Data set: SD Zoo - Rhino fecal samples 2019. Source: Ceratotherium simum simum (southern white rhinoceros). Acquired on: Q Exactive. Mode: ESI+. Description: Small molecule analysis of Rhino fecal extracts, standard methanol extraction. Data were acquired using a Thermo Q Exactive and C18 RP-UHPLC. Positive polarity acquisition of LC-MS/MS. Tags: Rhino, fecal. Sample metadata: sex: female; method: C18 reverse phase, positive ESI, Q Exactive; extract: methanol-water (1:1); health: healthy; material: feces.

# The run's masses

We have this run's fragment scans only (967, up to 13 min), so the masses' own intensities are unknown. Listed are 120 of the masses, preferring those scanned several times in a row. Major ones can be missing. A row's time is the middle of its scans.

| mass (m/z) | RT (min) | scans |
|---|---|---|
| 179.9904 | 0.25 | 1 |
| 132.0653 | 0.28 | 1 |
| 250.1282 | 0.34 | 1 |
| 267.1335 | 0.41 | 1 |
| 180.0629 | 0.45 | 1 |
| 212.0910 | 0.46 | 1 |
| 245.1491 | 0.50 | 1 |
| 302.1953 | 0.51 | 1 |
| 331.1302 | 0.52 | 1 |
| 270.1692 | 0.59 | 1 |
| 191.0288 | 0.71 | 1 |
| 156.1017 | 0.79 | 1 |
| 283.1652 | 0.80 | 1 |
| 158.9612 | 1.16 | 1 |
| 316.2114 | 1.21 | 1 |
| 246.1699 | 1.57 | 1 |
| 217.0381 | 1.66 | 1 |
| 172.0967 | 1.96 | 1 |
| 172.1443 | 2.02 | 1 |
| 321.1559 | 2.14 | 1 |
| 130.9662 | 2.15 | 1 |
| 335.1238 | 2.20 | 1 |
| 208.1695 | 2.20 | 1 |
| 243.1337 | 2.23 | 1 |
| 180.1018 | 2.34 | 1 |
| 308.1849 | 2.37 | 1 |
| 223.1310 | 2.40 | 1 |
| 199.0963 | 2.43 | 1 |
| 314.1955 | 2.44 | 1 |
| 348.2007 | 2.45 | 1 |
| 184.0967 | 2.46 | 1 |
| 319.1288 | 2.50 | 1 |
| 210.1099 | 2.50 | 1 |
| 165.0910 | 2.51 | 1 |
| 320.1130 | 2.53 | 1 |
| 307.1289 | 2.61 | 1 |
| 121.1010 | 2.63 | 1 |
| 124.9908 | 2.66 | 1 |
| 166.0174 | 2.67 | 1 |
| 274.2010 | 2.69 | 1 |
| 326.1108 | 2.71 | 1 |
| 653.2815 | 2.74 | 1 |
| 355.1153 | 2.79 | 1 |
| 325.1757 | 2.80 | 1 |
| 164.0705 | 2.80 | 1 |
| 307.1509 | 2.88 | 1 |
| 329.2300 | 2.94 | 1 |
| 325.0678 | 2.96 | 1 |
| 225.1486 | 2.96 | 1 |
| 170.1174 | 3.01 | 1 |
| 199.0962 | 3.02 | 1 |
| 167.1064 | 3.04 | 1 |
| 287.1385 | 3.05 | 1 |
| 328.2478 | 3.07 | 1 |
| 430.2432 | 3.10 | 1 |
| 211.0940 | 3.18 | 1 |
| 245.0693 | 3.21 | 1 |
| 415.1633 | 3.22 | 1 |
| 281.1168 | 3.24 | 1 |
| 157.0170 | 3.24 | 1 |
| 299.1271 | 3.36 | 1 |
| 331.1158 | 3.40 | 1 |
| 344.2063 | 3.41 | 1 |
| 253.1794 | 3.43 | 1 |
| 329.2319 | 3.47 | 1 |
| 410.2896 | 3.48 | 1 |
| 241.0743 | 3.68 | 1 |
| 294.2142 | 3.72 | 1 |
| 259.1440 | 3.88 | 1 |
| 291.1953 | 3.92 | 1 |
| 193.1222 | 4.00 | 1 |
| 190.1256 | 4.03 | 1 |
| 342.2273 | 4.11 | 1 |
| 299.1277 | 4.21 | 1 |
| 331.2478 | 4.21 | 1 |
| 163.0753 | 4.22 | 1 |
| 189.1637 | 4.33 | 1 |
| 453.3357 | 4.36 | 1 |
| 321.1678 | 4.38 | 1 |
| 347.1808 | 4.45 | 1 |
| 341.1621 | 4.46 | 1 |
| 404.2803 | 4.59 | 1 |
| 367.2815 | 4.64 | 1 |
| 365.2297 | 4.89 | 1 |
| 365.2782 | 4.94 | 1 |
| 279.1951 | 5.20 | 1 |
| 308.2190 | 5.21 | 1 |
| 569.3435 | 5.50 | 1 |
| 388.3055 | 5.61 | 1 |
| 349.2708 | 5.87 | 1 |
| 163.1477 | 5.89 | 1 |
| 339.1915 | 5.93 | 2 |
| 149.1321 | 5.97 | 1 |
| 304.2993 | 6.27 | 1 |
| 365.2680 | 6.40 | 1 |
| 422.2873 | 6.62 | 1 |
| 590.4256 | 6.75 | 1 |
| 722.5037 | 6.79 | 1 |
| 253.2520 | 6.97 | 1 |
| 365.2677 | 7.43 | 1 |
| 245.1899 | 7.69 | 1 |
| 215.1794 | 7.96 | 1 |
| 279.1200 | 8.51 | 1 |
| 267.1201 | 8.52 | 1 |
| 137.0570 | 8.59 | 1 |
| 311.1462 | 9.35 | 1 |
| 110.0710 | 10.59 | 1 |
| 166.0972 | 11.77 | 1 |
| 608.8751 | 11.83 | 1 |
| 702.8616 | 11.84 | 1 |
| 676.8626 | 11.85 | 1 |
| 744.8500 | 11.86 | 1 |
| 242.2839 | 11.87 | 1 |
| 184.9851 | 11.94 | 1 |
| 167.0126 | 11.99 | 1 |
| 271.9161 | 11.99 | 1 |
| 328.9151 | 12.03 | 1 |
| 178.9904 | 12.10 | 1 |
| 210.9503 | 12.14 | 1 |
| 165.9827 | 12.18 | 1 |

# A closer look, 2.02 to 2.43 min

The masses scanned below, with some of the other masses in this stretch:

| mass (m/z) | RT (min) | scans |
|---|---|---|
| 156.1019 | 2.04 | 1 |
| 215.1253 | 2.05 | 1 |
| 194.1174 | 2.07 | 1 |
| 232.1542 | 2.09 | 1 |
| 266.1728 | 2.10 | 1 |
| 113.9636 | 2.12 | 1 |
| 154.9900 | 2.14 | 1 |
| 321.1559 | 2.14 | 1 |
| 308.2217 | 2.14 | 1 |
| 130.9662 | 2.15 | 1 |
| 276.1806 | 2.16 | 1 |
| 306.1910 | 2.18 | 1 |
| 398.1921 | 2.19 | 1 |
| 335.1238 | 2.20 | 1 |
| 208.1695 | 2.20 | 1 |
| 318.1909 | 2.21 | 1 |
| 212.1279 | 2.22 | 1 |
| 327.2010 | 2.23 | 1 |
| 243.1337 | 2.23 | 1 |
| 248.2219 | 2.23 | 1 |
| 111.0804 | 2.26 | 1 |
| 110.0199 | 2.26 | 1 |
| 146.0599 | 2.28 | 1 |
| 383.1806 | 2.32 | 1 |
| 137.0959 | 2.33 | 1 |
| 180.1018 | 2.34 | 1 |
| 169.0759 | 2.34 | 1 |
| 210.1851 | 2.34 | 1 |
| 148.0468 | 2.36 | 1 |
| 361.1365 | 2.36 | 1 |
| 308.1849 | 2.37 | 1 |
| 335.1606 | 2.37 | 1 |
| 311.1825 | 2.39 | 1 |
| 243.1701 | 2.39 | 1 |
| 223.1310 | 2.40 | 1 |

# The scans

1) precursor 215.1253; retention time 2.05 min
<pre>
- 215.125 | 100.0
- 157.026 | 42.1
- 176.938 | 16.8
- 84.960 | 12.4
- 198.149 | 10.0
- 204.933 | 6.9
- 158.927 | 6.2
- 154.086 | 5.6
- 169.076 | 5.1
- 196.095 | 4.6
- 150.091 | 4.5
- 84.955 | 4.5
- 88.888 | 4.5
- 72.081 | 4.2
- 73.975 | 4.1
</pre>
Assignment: Low-mass fragments fit 154.086 C8H12NO2+, 72.081 C4H10N+.

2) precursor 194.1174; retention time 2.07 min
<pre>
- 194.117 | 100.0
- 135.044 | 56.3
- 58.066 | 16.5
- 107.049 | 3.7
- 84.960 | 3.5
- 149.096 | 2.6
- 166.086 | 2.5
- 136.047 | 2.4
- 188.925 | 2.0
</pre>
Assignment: Assigned product ions: 149.096 C10H13O+, 135.044 C8H7O2+, 107.049 C7H7O+, 58.066 C3H8N+. [M]+ of C11H16NO2; best candidate, uncertain: (4-carboxyphenyl)methyl-trimethylazanium, C[N+](C)(C)Cc1ccc(C(=O)O)cc1. (p = 0.56).
Possible structures for C11H16NO2 [M]+ (probability):
0.56 (4-carboxyphenyl)methyl-trimethylazanium, C[N+](C)(C)Cc1ccc(C(=O)O)cc1
0.06 (3-carboxyphenyl)methyl-trimethylazanium, C[N+](C)(C)Cc1cccc(C(=O)O)c1
0.38 none of these

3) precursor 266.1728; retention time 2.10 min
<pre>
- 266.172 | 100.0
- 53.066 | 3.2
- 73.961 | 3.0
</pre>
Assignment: Best ion formula, uncertain: C13H25NNaO3+. Another ion of the same compound would help confirm this.

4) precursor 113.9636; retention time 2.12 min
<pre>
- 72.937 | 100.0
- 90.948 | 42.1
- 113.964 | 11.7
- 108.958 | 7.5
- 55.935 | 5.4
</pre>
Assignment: Reads as iron adduct ion (FeC2H4NO+). (p = 0.97)

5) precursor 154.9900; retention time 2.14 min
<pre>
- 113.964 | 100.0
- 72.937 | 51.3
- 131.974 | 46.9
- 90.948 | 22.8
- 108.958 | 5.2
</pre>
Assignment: Likely inorganic or metal-containing ion. (p = 0.80)

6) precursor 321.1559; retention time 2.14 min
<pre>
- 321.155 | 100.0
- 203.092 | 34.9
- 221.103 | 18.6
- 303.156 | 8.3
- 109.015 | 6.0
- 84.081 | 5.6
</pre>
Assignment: Best ion formula, uncertain: C15H21N4O4+. A better scan would help confirm this. (p = 0.72)

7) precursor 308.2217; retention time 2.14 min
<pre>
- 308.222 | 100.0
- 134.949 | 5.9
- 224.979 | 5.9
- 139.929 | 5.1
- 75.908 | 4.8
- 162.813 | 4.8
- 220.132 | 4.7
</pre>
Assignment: Best ion formula, uncertain: C18H30NO3+.

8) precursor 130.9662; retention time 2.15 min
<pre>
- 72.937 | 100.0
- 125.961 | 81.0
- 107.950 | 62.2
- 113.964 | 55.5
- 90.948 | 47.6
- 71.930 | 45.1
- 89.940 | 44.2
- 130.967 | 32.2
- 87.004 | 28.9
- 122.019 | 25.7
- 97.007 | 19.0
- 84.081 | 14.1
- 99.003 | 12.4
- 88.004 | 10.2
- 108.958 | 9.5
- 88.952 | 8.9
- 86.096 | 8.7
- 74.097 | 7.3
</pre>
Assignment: Reads as iron adduct ion (FeC2H5NO2+). (p = 0.97)

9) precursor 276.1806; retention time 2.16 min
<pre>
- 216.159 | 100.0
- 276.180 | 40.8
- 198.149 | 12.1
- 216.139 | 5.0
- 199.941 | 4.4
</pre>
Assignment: Assigned product ions: 216.159 C11H22NO3+, 198.149 C11H20NO2+. Best ion formula, uncertain: C13H26NO5+. (p = 0.89)

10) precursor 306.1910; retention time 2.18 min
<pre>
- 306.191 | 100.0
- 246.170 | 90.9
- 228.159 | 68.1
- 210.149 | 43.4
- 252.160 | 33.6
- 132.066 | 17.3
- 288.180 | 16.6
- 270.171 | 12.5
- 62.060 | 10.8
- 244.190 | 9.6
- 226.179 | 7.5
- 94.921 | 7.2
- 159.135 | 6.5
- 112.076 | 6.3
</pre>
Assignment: Peaks explained: 252.160 C14H22NO3+, 246.170 C12H24NO4+, 228.159 C12H22NO3+, 210.149 C12H20NO2+. Likely formula C14H27NO6 ([M+H]+, ion C14H28NO6+). (p = 0.98)

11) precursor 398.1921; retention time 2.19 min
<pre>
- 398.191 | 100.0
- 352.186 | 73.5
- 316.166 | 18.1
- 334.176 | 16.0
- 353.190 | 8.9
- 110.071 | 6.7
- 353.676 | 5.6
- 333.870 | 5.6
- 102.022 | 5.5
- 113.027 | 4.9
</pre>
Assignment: Ranked ion formulas (unconfirmed): C18H28N3O7+, score 0.64. Top candidate: [M+H]+ of C18H27N3O7. Assuming C18H28N3O7+: fragments: 352.186 C17H26N3O5+, 316.166 C17H22N3O3+. Precursor loses CH2O2 to 352.186, CH2O2 + H2O to 334.176.

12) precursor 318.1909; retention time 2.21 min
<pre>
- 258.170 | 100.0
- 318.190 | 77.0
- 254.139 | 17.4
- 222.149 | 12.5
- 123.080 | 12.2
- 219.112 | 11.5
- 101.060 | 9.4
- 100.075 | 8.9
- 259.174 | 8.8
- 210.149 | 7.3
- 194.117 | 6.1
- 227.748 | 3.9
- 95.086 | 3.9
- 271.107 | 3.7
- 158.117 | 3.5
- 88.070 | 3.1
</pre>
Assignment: Fragment formulas: 258.170 C13H24NO4+, 254.139 C13H20NO4+, 222.149 C13H20NO2+. Best ion formula, uncertain: C15H28NO6+. (p = 0.69)

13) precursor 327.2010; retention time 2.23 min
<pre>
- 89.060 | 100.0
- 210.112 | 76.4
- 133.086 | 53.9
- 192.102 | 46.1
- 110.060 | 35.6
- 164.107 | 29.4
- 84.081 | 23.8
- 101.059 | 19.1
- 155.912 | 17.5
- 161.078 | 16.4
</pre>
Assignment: Low-mass fragments fit 164.107 C10H14NO+, 133.086 C6H13O3+, 110.060 C6H8NO+, 89.060 C4H9O2+, 84.081 C5H10N+. Often a marker: 133.086 (polyethylene glycol unit), 89.060 (polyethylene glycol unit), 84.081 (lysine or pipecolate immonium); isomers are possible.

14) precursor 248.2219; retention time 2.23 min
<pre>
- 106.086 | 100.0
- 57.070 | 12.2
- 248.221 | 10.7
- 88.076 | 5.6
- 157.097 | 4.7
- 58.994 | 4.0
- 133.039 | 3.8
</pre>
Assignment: Fragment formulas: 106.086 C4H12NO2+, 88.076 C4H10NO+, 57.070 C4H9+. Likely formula C13H29NO3 ([M+H]+, ion C13H30NO3+). (p = 0.81) Class: Organonitrogen compounds.

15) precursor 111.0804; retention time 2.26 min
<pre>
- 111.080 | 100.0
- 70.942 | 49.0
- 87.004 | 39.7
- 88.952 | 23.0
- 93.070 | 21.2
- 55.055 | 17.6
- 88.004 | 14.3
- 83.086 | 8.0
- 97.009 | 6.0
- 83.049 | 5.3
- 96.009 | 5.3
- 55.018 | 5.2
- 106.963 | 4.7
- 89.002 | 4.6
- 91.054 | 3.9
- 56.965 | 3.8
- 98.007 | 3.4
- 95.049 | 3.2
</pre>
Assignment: Fragments: 95.049 C6H7O+, 93.070 C7H9+, 83.086 C6H11+, 83.049 C5H7O+, 55.055 C4H7+, 55.018 C3H3O+. Ion formula C7H11O+; adduct and structure open.

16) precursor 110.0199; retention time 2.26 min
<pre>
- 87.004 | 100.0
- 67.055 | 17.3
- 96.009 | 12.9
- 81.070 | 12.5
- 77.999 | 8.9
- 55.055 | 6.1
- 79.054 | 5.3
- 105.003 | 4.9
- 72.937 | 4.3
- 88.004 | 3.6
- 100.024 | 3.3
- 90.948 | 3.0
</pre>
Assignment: Likely inorganic or metal-containing ion. A better scan would help confirm this. (p = 0.90)

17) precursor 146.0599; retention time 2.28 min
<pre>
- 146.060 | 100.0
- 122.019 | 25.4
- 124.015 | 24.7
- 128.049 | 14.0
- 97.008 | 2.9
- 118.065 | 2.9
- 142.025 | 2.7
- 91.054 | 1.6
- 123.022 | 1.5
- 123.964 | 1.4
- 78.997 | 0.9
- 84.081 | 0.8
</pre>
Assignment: Fragments: 128.049 C9H6N+, 118.065 C8H8N+, 91.054 C7H7+. Ion formula C9H8NO+; adduct and structure open.

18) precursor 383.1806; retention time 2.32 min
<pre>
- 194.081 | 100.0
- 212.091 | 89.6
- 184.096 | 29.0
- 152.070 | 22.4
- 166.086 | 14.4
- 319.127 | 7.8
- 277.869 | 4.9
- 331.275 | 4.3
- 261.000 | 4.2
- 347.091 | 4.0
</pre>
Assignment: Ranked ion formulas (unconfirmed): C18H27N2O7+, score 0.75. Assuming C18H27N2O7+: fragment formulas: 212.091 C10H14NO4+, 194.081 C10H12NO3+.

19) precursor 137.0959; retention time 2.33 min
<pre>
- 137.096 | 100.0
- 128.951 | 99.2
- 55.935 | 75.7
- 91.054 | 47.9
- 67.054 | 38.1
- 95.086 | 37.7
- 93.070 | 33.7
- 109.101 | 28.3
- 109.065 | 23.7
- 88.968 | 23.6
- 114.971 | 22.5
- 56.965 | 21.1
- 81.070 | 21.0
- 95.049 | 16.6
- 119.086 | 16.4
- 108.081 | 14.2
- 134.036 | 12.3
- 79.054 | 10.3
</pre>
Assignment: Fragment formulas: 109.101 C8H13+, 109.065 C7H9O+, 95.086 C7H11+, 93.070 C7H9+, 91.054 C7H7+, 67.054 C5H7+. Ion formula C9H13O+; adduct and structure open. (p = 1.00)

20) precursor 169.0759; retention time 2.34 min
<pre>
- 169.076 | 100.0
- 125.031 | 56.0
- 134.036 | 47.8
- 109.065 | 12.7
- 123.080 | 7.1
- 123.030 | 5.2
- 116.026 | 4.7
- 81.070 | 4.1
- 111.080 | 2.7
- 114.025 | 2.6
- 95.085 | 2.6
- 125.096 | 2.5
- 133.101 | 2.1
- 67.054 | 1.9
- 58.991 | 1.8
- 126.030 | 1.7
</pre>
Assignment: Not annotated.

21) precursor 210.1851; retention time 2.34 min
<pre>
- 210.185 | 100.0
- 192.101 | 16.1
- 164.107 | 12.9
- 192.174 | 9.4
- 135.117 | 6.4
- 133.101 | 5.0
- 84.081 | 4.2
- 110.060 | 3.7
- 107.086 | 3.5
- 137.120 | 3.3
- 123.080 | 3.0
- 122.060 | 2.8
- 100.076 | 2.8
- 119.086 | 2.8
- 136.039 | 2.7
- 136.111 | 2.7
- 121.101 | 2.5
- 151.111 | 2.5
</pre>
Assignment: Fragments: 192.174 C13H22N+, 135.117 C10H15+, 133.101 C10H13+. Best ion formula, uncertain: C13H24NO+. (p = 0.66)

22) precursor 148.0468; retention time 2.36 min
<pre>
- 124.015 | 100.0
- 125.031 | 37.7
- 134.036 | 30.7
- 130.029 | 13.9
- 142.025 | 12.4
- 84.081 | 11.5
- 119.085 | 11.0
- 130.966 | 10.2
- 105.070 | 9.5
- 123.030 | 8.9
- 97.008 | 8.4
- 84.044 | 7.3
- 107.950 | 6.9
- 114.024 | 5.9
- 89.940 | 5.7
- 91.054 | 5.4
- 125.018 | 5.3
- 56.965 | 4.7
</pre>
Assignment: Low-mass fragments fit 84.044 C4H6NO+.

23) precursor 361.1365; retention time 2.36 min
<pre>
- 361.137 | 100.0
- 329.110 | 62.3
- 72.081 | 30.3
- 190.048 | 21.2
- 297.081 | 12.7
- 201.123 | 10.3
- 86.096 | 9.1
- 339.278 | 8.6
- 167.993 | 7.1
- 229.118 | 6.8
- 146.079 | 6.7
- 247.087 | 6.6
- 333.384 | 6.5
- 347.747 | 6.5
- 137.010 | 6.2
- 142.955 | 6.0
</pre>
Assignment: Peaks explained: 329.110 C15H18N2NaO5+, 201.123 C9H17N2O3+, 190.048 C8H9NNaO3+, 72.081 C4H10N+. Best ion formula, uncertain: C16H22N2NaO6+. (p = 0.74)

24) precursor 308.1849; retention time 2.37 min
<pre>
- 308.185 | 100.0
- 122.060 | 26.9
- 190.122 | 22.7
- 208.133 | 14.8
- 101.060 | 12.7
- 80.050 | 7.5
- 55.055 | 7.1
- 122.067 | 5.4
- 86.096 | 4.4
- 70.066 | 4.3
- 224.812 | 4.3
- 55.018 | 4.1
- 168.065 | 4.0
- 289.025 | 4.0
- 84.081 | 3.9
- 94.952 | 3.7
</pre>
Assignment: Best ion formula, uncertain: C17H26NO4+. A better scan would help confirm this. (p = 0.77)

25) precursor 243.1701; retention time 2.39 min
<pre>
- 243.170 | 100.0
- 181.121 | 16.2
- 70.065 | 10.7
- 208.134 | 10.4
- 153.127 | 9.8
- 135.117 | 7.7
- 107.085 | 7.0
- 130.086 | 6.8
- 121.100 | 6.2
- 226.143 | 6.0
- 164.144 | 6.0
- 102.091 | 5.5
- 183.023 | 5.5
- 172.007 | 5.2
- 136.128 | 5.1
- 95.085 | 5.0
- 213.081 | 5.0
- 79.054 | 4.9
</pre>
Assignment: Assigned product ions: 208.134 C12H18NO2+, 181.121 C11H17O2+, 153.127 C10H17O+, 70.065 C4H8N+. Best ion formula, uncertain: C12H23N2O3+. (p = 0.82)

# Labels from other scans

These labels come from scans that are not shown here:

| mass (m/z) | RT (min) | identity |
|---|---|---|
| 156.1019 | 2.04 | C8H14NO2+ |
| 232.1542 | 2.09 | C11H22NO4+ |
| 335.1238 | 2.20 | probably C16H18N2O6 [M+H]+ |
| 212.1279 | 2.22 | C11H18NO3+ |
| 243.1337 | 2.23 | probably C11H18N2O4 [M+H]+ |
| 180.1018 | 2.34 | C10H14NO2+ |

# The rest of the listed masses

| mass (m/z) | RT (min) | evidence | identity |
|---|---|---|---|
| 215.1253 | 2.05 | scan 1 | unknown |
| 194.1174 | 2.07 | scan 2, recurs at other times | tentatively (4-carboxyphenyl)methyl-trimethylazanium, C11H16NO2 [M]+, usually a lab contaminant (perhaps background, or a peak's tail) |
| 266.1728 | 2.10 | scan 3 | tentatively C13H25NNaO3+ |
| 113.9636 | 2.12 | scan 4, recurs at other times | probably an iron adduct ion (perhaps background, or a peak's tail) |
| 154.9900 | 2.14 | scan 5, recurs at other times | probably an inorganic or metal-containing ion (perhaps background, or a peak's tail) |
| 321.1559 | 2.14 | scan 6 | tentatively C15H21N4O4+ |
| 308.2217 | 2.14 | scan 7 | tentatively C18H30NO3+ |
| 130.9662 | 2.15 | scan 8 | probably an iron adduct ion |
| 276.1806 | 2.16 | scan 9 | tentatively C13H26NO5+ |
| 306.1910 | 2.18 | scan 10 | probably C14H27NO6 [M+H]+ |
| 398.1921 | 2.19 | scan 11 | unknown |
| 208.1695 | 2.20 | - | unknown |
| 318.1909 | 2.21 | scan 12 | tentatively C15H28NO6+ |
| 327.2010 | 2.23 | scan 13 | unknown |
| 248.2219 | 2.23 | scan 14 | probably C13H29NO3 [M+H]+ |
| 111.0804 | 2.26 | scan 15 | probably C7H11O+ |
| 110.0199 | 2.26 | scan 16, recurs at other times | probably an inorganic or metal-containing ion (perhaps background, or a peak's tail) |
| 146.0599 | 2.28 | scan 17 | probably C9H8NO+ |
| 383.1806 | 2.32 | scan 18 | unknown |
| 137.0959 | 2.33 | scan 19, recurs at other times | C9H13O+ (perhaps background, or a peak's tail) |
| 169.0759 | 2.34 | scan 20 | unknown |
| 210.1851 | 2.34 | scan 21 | tentatively C13H24NO+ |
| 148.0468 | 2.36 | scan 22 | unknown |
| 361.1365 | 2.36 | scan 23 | tentatively C16H22N2NaO6+ |
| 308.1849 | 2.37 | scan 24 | tentatively C17H26NO4+ |
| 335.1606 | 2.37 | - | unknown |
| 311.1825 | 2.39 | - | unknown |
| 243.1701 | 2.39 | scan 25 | tentatively C12H23N2O3+ |
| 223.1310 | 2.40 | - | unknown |